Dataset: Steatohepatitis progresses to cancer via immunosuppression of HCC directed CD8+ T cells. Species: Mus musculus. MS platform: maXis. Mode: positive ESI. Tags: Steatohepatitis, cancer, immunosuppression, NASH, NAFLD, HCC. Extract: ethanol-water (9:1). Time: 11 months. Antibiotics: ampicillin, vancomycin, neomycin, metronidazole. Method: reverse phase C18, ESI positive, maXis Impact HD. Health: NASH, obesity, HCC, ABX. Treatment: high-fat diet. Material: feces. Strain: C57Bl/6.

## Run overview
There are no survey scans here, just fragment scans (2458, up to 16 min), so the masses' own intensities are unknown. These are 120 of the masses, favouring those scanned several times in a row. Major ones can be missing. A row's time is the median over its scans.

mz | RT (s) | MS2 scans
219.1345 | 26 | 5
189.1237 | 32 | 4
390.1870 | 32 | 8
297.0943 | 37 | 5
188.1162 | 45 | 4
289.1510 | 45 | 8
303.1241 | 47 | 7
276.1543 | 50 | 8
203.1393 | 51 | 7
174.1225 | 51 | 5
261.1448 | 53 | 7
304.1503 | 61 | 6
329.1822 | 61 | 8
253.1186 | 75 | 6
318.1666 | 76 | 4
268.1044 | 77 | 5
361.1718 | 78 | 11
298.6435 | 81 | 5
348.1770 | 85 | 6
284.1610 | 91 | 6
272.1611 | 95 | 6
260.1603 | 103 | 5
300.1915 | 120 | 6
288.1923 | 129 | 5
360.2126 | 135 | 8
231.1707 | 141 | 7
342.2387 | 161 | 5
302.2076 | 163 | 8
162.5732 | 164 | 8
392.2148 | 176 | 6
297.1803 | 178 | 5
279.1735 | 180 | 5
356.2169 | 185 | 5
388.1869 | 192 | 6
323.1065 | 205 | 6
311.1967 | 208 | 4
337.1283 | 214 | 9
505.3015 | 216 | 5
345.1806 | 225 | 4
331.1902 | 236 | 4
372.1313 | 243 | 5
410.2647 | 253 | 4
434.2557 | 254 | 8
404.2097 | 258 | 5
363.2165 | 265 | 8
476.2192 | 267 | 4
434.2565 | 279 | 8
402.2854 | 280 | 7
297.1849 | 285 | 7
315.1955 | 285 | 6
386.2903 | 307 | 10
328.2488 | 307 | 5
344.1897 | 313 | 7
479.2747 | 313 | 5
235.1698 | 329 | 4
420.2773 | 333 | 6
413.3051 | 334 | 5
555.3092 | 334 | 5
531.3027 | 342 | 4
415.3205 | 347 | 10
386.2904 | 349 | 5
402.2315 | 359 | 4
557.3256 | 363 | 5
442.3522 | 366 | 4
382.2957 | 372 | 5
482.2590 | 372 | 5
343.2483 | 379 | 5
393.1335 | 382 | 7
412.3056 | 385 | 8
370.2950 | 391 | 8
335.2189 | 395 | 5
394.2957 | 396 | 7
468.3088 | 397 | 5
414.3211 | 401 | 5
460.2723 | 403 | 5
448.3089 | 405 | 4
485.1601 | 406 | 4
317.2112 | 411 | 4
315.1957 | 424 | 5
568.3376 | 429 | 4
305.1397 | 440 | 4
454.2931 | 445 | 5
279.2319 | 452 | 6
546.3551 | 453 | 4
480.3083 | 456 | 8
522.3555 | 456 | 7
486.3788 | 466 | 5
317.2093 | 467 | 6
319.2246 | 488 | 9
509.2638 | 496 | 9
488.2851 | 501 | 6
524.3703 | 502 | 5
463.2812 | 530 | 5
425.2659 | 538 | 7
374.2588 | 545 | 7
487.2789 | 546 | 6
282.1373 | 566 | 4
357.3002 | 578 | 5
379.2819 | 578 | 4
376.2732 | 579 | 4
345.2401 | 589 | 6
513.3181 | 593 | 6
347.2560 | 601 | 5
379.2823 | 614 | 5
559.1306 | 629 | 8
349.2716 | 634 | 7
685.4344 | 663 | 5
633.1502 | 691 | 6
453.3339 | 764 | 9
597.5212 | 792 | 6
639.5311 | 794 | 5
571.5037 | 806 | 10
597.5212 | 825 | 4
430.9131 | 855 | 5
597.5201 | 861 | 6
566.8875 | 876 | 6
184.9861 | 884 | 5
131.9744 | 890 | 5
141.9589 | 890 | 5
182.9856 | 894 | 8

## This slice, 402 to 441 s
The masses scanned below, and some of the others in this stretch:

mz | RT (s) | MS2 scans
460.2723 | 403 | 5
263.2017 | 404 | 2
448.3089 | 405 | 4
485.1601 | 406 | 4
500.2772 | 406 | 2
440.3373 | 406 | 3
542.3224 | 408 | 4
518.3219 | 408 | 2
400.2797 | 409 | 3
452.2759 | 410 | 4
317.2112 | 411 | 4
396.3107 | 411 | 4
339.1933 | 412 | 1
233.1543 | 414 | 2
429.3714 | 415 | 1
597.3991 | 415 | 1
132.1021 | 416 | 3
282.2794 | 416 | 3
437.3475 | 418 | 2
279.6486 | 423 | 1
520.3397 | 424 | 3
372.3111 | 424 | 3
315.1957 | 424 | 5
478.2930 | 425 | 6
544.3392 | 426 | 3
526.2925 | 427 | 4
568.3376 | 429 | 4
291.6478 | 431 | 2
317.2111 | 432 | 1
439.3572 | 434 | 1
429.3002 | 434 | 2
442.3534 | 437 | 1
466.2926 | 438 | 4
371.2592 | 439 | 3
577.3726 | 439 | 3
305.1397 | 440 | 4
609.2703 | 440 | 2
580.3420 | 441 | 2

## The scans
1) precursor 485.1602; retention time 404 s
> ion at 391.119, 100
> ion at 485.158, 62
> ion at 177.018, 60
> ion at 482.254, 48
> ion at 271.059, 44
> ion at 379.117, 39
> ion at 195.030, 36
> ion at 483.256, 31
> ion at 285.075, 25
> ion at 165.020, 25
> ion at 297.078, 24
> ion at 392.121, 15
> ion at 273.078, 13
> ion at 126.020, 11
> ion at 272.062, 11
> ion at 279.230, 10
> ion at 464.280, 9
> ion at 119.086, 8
Likely formula C29H24O7 ([M+H]+, ion C29H25O7+). Likely class: Diarylheptanoids.
Ranked candidates for C29H24O7 [M+H]+: 0.08 O=C1CC(c2ccc(O)cc2)Oc2c(Cc3cccc(O)c3)c(O)c(Cc3ccccc3O)c(O)c21 (in silico); 0.06 O=C1c2c(O)c(Cc3ccc(O)cc3)c(O)c(Cc3ccc(O)cc3)c2OC(c2ccccc2)C1O; 0.86 something else
Annotated peaks: 485.158 C29H25O7+ precursor; 391.119 C23H19O6+ (C6H6O lost); 379.117 C22H19O6+; 297.078 C17H13O5+; 285.075 C16H13O5+; 273.078 C15H13O5+; 271.059 C15H11O5+; 195.030 C9H7O5+; 177.018 C9H5O4+; 165.020 C8H5O4+; 119.086 C9H11+

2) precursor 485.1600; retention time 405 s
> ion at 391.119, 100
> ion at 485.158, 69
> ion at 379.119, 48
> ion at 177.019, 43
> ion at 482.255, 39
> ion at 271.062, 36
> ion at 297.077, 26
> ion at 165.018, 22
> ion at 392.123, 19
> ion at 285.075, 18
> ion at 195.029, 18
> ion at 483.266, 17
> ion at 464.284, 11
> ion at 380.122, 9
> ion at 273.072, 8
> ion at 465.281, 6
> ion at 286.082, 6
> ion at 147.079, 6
Likely formula C29H24O7 ([M+H]+, ion C29H25O7+).
Ranked candidates for C29H24O7 [M+H]+: 0.08 O=C1CC(c2ccc(O)cc2)Oc2c(Cc3cccc(O)c3)c(O)c(Cc3ccccc3O)c(O)c21 (in silico); 0.06 O=C1c2c(O)c(Cc3ccc(O)cc3)c(O)c(Cc3ccc(O)cc3)c2OC(c2ccccc2)C1O; 0.86 something else
Annotated peaks: 485.158 C29H25O7+ precursor; 391.119 C23H19O6+ (C6H6O lost); 379.119 C22H19O6+; 297.077 C17H13O5+; 285.075 C16H13O5+; 271.062 C15H11O5+; 195.029 C9H7O5+; 177.019 C9H5O4+; 165.018 C8H5O4+

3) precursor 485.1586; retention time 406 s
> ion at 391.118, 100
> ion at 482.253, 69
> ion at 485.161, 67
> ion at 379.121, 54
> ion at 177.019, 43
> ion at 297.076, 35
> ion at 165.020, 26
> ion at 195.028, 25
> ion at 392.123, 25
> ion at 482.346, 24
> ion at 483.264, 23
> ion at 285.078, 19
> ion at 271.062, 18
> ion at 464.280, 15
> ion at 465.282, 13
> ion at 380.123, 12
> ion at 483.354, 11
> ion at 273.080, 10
Likely formula C29H24O7 ([M+H]+, ion C29H25O7+).
Ranked candidates for C29H24O7 [M+H]+: 0.08 O=C1CC(c2ccc(O)cc2)Oc2c(Cc3cccc(O)c3)c(O)c(Cc3ccccc3O)c(O)c21 (in silico); 0.06 O=C1c2c(O)c(Cc3ccc(O)cc3)c(O)c(Cc3ccc(O)cc3)c2OC(c2ccccc2)C1O; 0.86 something else
Annotated peaks: 485.161 C29H25O7+ precursor; 391.118 C23H19O6+ (C6H6O lost); 379.121 C22H19O6+; 297.076 C17H13O5+; 285.078 C16H13O5+; 271.062 C15H11O5+; 195.028 C9H7O5+; 177.019 C9H5O4+; 165.020 C8H5O4+

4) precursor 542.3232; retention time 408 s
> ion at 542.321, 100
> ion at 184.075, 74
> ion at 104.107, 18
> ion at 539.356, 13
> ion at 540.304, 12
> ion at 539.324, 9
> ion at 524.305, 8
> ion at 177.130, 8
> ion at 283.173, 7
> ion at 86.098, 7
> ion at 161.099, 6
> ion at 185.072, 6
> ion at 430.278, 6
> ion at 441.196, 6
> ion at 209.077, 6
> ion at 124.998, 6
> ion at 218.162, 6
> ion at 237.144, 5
Level 3: LPC 20:5 | C28H48NO7P | [M+H]+.
Annotated peaks: 542.321 C28H49NO7P+ precursor; 177.130 C12H17O+; 104.107 C5H14NO+; 86.098 C5H12N+

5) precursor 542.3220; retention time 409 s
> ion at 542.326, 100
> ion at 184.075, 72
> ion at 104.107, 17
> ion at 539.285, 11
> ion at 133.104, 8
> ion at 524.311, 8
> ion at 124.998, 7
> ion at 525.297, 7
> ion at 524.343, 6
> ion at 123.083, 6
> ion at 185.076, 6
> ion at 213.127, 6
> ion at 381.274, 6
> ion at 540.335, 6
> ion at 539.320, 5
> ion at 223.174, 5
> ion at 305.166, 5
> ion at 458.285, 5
lysophosphatidylcholine; LPC 20:5; C28H48NO7P; [M+H]+.
Annotated peaks: 542.326 C28H49NO7P+ precursor; 525.297 C28H46O7P+ (NH3 lost); 524.311 C28H47NO6P+ (H2O lost); 458.285 C27H41NO3P+; 104.107 C5H14NO+

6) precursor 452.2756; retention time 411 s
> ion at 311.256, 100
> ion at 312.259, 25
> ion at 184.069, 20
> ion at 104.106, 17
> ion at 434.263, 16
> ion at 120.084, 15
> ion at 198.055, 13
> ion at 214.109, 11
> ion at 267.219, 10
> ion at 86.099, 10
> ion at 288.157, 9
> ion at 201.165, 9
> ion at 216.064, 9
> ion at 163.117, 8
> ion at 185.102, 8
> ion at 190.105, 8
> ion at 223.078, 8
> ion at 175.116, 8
Formula only (level 4): ion C21H43NO7P+; adduct uncertain.
Annotated peaks: 311.256 C19H35O3+; 288.157 C10H27NO6P+; 214.109 C10H16NO4+; 201.165 C15H21+; 104.106 C5H14NO+

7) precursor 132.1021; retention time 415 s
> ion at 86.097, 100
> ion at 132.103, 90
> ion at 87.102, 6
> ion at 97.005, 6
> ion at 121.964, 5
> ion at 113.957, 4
Likely formula C6H13NO2 ([M+H]+, ion C6H14NO2+).
Ranked candidates for C6H13NO2 [M+H]+: 0.35 Leucine, CC(C)CC(N)C(=O)O; 0.05 Isoleucine, CCC(C)C(N)C(=O)O; 0.60 something else
Annotated peaks: 132.103 C6H14NO2+ precursor; 86.097 C5H12N+ (CH2O2 lost)

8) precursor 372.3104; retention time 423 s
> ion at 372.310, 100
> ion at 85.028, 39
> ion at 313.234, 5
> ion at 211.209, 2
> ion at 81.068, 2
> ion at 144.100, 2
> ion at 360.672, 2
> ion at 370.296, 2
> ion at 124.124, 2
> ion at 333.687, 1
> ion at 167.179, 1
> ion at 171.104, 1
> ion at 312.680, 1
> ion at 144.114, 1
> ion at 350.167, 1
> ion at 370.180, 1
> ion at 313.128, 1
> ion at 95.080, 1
Composition C21H42NO4+; not identified further. Likely class: Fatty Acyls.
Annotated peaks: 372.310 C21H42NO4+ precursor; 85.028 C4H5O2+; 81.068 C6H9+

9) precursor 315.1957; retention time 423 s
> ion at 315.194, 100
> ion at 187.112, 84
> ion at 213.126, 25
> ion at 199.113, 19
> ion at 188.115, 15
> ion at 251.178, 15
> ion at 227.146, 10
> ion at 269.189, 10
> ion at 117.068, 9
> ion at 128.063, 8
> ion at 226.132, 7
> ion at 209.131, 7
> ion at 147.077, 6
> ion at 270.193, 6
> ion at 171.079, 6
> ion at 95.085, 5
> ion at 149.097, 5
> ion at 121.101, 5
Level 3: C20H26O3 | [M+H]+ | 1,4a-dimethyl-9-oxo-7-propan-2-yl-3,4,10,10a-tetrahydro-2H-phenanthrene-1-carboxylic acid or isomer | CC(C)c1ccc2c(c1)C(=O)CC1C(C)(C(=O)O)CCCC21C.
Annotated peaks: 315.194 C20H27O3+ precursor; 269.189 C19H25O+ (CH2O2 lost); 251.178 C19H23+ (CH2O2 + H2O lost); 213.126 C15H17O+; 209.131 C16H17+; 199.113 C14H15O+; 187.112 C13H15O+; 171.079 C12H11O+

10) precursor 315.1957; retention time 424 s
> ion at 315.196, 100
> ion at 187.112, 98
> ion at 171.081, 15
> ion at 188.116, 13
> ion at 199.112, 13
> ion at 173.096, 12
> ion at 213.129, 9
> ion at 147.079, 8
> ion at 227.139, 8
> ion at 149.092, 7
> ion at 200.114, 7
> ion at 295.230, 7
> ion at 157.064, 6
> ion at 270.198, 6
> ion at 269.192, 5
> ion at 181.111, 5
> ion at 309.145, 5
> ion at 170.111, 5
Level 3: C20H26O3 | [M+H]+ | 1,4a-dimethyl-9-oxo-7-propan-2-yl-3,4,10,10a-tetrahydro-2H-phenanthrene-1-carboxylic acid or isomer | CC(C)c1ccc2c(c1)C(=O)CC1C(C)(C(=O)O)CCCC21C.
Annotated peaks: 315.196 C20H27O3+ precursor; 269.192 C19H25O+ (CH2O2 lost); 213.129 C15H17O+; 199.112 C14H15O+; 187.112 C13H15O+; 173.096 C12H13O+; 171.081 C12H11O+; 157.064 C11H9O+; 147.079 C10H11O+

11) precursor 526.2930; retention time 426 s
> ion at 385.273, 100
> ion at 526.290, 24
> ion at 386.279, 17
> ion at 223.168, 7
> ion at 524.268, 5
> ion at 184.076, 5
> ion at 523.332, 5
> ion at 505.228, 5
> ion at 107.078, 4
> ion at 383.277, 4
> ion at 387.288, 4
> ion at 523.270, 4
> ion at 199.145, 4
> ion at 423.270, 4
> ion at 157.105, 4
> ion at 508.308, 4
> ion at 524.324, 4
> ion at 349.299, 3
Composition C27H45NO7P+; not identified further.

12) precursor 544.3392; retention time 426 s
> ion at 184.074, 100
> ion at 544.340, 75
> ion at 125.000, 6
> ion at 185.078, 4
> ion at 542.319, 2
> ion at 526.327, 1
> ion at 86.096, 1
A weak lead: LPC 20:4, C28H50NO7P, [M+H]+.
Annotated peaks: 544.340 C28H51NO7P+ precursor; 184.074 C5H15NO4P+; 125.000 C2H6O4P+

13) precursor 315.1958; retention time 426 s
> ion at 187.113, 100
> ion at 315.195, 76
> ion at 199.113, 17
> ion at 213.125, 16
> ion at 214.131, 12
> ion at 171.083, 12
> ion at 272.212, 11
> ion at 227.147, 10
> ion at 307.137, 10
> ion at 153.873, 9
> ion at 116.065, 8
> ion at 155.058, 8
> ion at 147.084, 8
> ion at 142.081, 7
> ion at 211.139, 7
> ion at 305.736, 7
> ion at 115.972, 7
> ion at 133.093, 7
Likely CC(C)c1ccc2c(c1)C(=O)CC1C(C)(C(=O)O)CCCC21C or a close isomer (C20H26O3, [M+H]+).
Ranked candidates for C20H26O3 [M+H]+: 0.43 CC(C)c1ccc2c(c1)C(=O)CC1C(C)(C(=O)O)CCCC21C; 0.57 something else
Annotated peaks: 199.113 C14H15O+; 187.113 C13H15O+

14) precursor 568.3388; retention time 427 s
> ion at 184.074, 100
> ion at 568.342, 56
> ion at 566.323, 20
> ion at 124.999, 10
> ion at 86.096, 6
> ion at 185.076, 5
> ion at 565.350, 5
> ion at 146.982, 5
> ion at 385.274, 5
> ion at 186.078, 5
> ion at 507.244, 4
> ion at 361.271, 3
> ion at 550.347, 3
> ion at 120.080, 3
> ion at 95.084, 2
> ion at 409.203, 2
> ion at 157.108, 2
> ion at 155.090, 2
Composition C30H51NO7P+; not identified further.
Annotated peaks: 568.342 C30H51NO7P+ precursor; 124.999 C2H6O4P+; 86.096 C5H12N+

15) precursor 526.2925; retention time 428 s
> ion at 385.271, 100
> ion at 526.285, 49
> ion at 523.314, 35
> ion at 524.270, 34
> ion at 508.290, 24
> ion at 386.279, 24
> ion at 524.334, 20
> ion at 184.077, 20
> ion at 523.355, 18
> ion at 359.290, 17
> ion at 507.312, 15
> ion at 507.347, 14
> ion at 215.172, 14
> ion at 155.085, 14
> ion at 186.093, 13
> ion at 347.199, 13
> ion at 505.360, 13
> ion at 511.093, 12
Tentative composition C27H45NO7P+.

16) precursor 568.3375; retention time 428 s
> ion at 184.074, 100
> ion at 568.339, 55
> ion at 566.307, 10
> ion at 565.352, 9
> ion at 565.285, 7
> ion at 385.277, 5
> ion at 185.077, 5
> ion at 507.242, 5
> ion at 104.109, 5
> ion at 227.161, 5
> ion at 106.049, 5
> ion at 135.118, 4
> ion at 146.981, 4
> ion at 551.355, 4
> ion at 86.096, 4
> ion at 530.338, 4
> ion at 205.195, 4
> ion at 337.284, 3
A weak lead: LPC 22:6, C30H50NO7P, [M+H]+.
Annotated peaks: 568.339 C30H51NO7P+ precursor; 385.277 C25H37O3+; 184.074 C5H15NO4P+; 135.118 C10H15+; 106.049 C3H8NO3+; 104.109 C5H14NO+; 86.096 C5H12N+

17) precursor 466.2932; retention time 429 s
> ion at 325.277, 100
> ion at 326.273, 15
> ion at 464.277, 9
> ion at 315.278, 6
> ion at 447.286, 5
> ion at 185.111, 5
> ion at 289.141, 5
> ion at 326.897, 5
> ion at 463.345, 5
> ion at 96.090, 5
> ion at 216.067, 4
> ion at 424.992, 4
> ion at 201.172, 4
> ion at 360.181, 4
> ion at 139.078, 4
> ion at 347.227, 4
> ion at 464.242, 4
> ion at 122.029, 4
[M+H]+ of LPE 17:1, C22H44NO7P (rule-based lipid annotation). The chain is known only by its carbons and double bonds.
Annotated peaks: 325.277 C20H37O3+; 289.141 C10H26O7P+

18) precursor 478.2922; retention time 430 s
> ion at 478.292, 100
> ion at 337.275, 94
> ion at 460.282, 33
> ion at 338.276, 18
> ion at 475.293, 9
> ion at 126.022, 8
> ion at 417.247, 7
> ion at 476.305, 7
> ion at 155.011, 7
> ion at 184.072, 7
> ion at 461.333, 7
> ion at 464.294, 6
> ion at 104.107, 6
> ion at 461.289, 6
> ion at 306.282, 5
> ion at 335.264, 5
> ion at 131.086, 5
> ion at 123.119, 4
Composition C23H45NO7P+; not identified further.
Annotated peaks: 478.292 C23H45NO7P+ precursor; 460.282 C23H43NO6P+ (H2O lost); 337.275 C21H37O3+; 306.282 C20H36NO+; 131.086 C10H11+; 104.107 C5H14NO+

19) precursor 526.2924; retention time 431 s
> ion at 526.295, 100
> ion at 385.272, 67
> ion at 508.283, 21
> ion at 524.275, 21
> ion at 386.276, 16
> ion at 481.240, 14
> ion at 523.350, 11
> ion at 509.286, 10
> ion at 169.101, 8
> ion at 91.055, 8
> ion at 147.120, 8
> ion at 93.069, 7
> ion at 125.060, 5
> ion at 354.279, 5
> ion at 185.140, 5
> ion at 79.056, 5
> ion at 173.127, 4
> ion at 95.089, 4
Composition C27H45NO7P+; not identified further.

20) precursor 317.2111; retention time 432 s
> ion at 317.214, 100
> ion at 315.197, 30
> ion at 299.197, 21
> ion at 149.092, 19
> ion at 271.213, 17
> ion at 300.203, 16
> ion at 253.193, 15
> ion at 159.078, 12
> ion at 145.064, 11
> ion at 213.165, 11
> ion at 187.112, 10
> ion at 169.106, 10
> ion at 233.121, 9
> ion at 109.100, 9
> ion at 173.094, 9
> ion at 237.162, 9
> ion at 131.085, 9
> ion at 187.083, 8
Formula: undetermined. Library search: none.

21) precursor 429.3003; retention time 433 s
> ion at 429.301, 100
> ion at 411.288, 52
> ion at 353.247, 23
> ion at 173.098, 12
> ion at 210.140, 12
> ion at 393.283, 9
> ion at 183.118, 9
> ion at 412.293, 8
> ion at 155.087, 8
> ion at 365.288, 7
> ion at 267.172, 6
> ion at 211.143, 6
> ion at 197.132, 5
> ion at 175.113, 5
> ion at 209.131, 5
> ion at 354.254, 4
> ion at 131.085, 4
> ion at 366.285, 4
Composition C27H41O4+; not identified further.
Annotated peaks: 429.301 C27H41O4+ precursor; 411.288 C27H39O3+ (H2O lost); 393.283 C27H37O2+ (2 H2O lost); 365.288 C26H37O+ (CH2O2 + H2O lost); 353.247 C24H33O2+ (C3H8O2 lost); 267.172 C19H23O+; 209.131 C16H17+; 197.132 C15H17+; 183.118 C14H15+; 175.113 C12H15O+; 173.098 C12H13O+; 155.087 C12H11+; 131.085 C10H11+

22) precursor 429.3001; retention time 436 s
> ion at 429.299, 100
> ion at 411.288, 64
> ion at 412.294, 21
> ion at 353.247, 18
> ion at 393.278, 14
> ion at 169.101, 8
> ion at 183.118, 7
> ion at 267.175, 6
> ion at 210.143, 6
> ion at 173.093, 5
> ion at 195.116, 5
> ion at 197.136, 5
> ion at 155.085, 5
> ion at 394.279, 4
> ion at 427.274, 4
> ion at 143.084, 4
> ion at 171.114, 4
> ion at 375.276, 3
Composition C27H41O4+; not identified further.
Annotated peaks: 429.299 C27H41O4+ precursor; 411.288 C27H39O3+ (H2O lost); 393.278 C27H37O2+ (2 H2O lost); 353.247 C24H33O2+ (C3H8O2 lost); 267.175 C19H23O+; 195.116 C15H15+; 183.118 C14H15+; 169.101 C13H13+; 155.085 C12H11+

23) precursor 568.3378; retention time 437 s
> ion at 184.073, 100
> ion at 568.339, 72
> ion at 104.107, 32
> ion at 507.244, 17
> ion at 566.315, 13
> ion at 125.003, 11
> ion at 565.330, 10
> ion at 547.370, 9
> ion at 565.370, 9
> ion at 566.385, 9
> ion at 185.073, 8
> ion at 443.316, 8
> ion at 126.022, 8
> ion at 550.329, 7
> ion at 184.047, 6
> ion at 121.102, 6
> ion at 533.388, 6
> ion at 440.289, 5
LPC 22:6, C30H50NO7P, [M+H]+; lysophosphatidylcholine by its class-specific fragments.
Annotated peaks: 568.339 C30H51NO7P+ precursor; 550.329 C30H49NO6P+ (H2O lost); 184.073 C5H15NO4P+; 121.102 C9H13+; 104.107 C5H14NO+

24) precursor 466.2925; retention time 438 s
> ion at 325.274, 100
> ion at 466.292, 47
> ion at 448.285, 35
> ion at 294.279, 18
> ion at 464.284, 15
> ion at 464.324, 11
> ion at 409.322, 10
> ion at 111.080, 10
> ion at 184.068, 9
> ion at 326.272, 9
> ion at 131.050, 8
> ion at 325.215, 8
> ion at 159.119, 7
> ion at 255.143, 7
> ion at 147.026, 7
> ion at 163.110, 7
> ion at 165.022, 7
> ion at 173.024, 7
Tentative composition C22H45NO7P+.
Annotated peaks: 466.292 C22H45NO7P+ precursor; 448.285 C22H43NO6P+ (H2O lost); 326.272 C19H36NO3+; 325.274 C20H37O3+; 325.215 C15H34O5P+; 294.279 C19H36NO+; 159.119 C12H15+; 131.050 C9H7O+; 111.080 C7H11O+

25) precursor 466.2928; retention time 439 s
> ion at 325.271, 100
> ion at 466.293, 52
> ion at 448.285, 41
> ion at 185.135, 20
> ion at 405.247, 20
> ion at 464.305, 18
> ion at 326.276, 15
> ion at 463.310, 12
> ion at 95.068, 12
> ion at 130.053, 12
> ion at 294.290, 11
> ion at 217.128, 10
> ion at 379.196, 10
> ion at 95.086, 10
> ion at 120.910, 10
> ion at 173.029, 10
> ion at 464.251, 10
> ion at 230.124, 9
Level 3: LPE 17:1 | C22H44NO7P | [M+H]+. The chain is known only by its carbons and double bonds.
Annotated peaks: 466.293 C22H45NO7P+ precursor; 448.285 C22H43NO6P+ (H2O lost); 325.271 C20H37O3+; 185.135 C14H17+; 95.086 C7H11+

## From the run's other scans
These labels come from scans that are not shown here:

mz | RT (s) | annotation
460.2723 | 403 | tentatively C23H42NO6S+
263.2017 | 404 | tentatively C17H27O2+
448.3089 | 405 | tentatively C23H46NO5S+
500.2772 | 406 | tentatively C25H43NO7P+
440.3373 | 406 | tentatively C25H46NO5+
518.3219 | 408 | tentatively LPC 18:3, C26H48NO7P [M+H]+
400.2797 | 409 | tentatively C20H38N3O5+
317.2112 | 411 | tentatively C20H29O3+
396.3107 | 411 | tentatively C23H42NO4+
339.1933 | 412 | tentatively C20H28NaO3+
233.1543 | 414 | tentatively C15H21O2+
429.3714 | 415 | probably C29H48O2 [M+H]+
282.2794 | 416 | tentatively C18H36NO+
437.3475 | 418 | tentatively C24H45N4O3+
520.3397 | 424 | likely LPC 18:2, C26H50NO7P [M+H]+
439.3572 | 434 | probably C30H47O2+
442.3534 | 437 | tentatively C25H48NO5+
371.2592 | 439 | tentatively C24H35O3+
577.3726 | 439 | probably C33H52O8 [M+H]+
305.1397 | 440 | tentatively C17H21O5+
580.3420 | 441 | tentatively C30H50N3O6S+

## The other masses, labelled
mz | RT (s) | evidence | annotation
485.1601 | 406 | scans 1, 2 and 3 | probably C29H24O7 [M+H]+
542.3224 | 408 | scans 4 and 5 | LPC 20:5, C28H48NO7P [M+H]+
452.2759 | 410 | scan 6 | C21H43NO7P+
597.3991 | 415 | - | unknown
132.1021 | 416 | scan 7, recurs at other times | probably C6H13NO2 [M+H]+ (perhaps background, or a peak's tail)
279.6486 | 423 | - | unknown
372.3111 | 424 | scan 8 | C21H42NO4+
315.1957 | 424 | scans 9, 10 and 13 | likely CC(C)c1ccc2c(c1)C(=O)CC1C(C)(C(=O)O)CCCC21C or an isomer, C20H26O3 [M+H]+
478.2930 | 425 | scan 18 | C23H45NO7P+
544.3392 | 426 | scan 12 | tentatively LPC 20:4, C28H50NO7P [M+H]+
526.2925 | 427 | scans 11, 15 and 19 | probably C27H45NO7P+
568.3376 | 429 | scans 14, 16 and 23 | LPC 22:6, C30H50NO7P [M+H]+
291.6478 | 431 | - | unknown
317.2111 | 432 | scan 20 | unknown
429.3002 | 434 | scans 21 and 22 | C27H41O4+
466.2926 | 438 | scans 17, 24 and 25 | LPE 17:1, C22H44NO7P [M+H]+
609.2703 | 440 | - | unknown